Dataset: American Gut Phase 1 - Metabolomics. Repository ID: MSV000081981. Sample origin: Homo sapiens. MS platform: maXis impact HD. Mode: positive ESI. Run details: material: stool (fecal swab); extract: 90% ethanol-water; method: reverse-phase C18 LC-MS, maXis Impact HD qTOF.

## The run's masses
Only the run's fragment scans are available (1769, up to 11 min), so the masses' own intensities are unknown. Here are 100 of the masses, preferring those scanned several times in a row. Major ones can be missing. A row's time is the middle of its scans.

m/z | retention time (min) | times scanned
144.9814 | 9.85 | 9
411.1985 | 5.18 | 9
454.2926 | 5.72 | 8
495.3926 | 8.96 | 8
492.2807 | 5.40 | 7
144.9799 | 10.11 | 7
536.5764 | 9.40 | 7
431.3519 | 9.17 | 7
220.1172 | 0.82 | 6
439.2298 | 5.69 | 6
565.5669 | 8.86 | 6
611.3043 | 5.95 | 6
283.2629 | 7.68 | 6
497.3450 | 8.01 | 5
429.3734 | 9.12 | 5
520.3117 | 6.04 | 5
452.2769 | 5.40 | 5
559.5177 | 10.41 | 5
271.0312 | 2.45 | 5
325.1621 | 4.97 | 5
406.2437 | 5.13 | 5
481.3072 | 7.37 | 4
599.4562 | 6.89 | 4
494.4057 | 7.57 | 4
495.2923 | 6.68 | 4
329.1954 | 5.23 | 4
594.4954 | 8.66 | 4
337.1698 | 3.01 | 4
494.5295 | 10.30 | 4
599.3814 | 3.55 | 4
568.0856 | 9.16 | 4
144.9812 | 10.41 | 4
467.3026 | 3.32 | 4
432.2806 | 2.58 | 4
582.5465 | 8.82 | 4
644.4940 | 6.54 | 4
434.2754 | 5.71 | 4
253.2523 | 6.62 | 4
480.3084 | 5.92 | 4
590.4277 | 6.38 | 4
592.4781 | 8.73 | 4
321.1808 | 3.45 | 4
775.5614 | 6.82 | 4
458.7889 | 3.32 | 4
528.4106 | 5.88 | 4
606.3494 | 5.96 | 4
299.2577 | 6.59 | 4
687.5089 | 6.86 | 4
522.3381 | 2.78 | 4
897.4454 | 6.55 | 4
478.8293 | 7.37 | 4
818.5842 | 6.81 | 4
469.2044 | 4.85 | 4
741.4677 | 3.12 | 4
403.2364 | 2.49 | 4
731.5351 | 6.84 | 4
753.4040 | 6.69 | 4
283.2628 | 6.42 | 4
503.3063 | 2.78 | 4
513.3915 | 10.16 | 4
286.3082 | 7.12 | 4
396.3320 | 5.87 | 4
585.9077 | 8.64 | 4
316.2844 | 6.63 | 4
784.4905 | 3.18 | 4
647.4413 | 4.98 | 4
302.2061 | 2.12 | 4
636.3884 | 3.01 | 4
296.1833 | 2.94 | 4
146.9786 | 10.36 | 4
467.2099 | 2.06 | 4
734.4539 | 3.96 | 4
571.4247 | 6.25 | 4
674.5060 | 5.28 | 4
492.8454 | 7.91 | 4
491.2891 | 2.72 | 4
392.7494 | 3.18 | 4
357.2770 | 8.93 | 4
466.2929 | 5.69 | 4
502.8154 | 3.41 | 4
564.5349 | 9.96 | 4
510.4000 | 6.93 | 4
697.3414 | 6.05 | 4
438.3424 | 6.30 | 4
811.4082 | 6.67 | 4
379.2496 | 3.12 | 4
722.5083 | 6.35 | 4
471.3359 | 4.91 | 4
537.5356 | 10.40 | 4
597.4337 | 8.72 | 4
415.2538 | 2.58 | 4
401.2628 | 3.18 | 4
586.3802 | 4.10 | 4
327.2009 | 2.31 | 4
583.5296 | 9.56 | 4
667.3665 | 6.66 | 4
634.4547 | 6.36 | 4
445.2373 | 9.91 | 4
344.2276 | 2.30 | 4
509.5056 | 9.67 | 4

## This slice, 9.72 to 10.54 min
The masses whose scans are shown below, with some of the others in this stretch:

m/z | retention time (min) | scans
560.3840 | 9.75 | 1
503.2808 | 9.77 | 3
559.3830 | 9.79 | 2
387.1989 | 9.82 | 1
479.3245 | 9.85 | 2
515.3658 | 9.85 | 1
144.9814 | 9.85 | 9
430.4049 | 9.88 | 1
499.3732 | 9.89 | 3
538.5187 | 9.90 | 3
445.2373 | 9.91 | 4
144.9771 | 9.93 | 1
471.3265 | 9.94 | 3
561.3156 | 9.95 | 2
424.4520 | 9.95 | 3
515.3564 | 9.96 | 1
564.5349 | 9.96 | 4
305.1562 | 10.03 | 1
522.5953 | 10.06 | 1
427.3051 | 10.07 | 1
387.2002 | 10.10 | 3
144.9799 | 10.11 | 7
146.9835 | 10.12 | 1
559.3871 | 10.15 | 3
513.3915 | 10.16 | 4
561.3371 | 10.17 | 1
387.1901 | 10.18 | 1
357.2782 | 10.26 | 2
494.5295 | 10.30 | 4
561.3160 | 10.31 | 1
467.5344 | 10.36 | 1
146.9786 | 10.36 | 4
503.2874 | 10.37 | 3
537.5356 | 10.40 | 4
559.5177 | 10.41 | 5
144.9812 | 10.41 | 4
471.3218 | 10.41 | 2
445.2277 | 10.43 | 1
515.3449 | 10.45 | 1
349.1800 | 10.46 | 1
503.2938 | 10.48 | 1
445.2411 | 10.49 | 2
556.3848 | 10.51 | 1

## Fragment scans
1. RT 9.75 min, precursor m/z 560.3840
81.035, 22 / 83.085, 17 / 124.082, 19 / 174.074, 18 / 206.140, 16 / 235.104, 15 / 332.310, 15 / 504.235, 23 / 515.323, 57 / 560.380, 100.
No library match. No confident formula. Precursor loses C2H7N to 515.323. By mass alone: 83.085 C6H11+.

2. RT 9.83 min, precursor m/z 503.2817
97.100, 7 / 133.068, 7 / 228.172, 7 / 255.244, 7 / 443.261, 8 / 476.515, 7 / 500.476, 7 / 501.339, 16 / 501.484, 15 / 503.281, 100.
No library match. No confident formula. Precursor loses C2H4O2 to 443.261. By mass alone: 97.100 C7H13+.

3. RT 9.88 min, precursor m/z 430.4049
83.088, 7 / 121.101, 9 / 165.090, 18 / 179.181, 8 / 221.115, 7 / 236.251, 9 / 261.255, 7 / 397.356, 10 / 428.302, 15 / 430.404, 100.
Best ion formula, uncertain: C29H52NO+. A better scan would help confirm this.

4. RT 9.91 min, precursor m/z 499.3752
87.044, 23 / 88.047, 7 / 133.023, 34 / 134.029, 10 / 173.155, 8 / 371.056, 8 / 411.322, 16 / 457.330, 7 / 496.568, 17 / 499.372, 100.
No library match. No confident formula. By mass alone: 87.044 C4H7O2+.

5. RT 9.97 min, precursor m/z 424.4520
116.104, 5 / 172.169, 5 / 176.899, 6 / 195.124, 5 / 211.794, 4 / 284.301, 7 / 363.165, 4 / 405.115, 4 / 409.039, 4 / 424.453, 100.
Best ion formula, uncertain: C28H58NO+.

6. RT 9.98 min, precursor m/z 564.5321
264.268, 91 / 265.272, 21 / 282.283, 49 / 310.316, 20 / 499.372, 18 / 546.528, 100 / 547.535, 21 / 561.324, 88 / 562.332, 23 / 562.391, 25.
Composition C36H70NO3+; not identified further. A better scan would help confirm this. Some main peaks are unassigned, so the spectrum may be mixed.

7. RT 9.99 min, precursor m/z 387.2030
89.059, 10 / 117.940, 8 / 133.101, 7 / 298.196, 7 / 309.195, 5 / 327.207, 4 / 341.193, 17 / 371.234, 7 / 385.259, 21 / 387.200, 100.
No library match. No confident formula. By mass alone: 89.059 C4H9O2+.

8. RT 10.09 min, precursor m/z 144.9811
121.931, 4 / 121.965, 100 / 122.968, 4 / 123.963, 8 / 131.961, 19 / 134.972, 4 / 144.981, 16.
Reads as inorganic or metal-containing ion. Estimated probability 0.80.

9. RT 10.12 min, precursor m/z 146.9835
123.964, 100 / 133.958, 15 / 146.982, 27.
Reads as inorganic or metal-containing ion. A better scan would help confirm this. Estimated probability 0.62.

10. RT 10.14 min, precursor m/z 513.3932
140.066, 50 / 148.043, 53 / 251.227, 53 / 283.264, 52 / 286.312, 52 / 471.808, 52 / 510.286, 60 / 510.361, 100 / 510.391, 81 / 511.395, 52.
Best ion formula, uncertain: C33H53O4+. Some main peaks are unassigned, so the spectrum may be mixed.

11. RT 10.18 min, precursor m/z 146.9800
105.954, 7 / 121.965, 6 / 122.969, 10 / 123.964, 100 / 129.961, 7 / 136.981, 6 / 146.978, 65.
Reads as inorganic or metal-containing ion. Estimated probability 0.80.

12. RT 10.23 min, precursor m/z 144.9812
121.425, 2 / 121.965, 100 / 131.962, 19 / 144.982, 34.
Reads as inorganic or metal-containing ion. Estimated probability 0.80.

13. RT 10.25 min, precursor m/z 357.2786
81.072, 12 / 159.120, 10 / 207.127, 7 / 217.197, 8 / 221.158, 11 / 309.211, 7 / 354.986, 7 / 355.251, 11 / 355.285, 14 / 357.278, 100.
Best ion formula, uncertain: C24H37O2+. A better scan would help confirm this.

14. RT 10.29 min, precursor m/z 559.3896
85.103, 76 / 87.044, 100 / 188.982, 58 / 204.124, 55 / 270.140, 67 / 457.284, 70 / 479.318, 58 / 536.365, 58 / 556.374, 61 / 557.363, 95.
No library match. No confident formula. By mass alone: 87.044 C4H7O2+.

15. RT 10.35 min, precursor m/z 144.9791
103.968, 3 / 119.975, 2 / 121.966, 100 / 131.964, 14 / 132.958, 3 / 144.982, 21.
Reads as inorganic or metal-containing ion. Estimated probability 0.80.

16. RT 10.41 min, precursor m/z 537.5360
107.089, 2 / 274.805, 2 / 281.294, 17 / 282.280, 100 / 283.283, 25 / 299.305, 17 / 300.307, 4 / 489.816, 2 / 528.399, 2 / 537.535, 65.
[M+H]+ of C34H68N2O2; a weak lead is N-[2-(hexadecanoylamino)ethyl]hexadecanamide, CCCCCCCCCCCCCCCC(=O)NCCNC(=O)CCCCCCCCCCCCCCC or something close to it. Estimated probability 0.63. Likely class: Fatty Acyls. A better scan would help confirm this.
Peak assignments:
  m/z 281.294 C18H37N2+
  m/z 282.280 C18H36NO+
  m/z 299.305 C18H39N2O+
  m/z 537.535 precursor

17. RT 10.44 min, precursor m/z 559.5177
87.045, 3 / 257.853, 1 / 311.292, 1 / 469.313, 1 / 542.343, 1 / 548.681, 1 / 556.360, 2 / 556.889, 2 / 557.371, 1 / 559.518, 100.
Comes out with scan 16, and together they fit one molecule, C34H68N2O2, as [M+H]+ there and [M+Na]+ here. The ion is then C34H68N2NaO2+.

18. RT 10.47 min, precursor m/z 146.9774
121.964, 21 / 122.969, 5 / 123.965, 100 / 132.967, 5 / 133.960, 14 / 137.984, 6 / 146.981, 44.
Reads as inorganic or metal-containing ion. Estimated probability 0.80.

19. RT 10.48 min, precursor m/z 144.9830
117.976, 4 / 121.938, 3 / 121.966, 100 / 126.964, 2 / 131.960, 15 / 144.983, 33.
Reads as inorganic or metal-containing ion. Estimated probability 0.80.

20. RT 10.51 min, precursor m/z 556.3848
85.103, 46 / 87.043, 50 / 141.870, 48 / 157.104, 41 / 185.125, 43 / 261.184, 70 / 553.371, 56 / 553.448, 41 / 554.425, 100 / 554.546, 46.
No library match. No confident formula. By mass alone: 87.043 C4H7O2+.

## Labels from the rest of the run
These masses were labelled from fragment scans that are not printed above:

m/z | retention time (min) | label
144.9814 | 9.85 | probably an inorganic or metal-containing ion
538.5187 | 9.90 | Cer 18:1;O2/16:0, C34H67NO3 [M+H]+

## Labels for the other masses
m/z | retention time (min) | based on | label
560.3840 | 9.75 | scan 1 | unknown
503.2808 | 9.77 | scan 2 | unknown
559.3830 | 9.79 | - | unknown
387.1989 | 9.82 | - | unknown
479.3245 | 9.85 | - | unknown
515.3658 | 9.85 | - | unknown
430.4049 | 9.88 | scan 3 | tentatively C29H52NO+
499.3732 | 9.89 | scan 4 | unknown
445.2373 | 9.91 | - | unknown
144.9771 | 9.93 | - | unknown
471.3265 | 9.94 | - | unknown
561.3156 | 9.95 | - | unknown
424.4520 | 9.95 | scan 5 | tentatively C28H58NO+
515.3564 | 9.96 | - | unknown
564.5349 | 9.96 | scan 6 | probably C36H70NO3+ (the spectrum may be mixed)
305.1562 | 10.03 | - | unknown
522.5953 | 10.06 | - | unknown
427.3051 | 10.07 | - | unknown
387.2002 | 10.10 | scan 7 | unknown
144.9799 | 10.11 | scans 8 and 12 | probably an inorganic or metal-containing ion
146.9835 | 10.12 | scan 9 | probably an inorganic or metal-containing ion
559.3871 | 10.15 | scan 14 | unknown
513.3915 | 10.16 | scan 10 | tentatively C33H53O4+ (the spectrum may be mixed)
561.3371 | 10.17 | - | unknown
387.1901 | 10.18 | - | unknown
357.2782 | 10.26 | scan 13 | tentatively C24H37O2+
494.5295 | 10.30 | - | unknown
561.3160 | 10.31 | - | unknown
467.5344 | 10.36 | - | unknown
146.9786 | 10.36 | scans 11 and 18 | probably an inorganic or metal-containing ion
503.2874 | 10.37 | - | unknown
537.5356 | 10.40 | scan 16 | tentatively N-[2-(hexadecanoylamino)ethyl]hexadecanamide or an isomer, C34H68N2O2 [M+H]+, usually a lab contaminant
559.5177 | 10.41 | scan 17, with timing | probably [M+Na]+ of the molecule that gives 537.5356 (tentatively N-[2-(hexadecanoylamino)ethyl]hexadecanamide or an isomer), usually a lab contaminant
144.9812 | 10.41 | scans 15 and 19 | probably an inorganic or metal-containing ion
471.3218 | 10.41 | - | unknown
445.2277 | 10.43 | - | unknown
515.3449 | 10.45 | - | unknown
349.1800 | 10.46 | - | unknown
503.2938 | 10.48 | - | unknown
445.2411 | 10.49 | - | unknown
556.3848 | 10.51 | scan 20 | unknown

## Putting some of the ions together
- At 10.40 min, 2 masses probably come from one molecule, tentatively N-[2-(hexadecanoylamino)ethyl]hexadecanamide or an isomer (C34H68N2O2), usually a lab contaminant: 537.5356 [M+H]+ and 559.5177 [M+Na]+.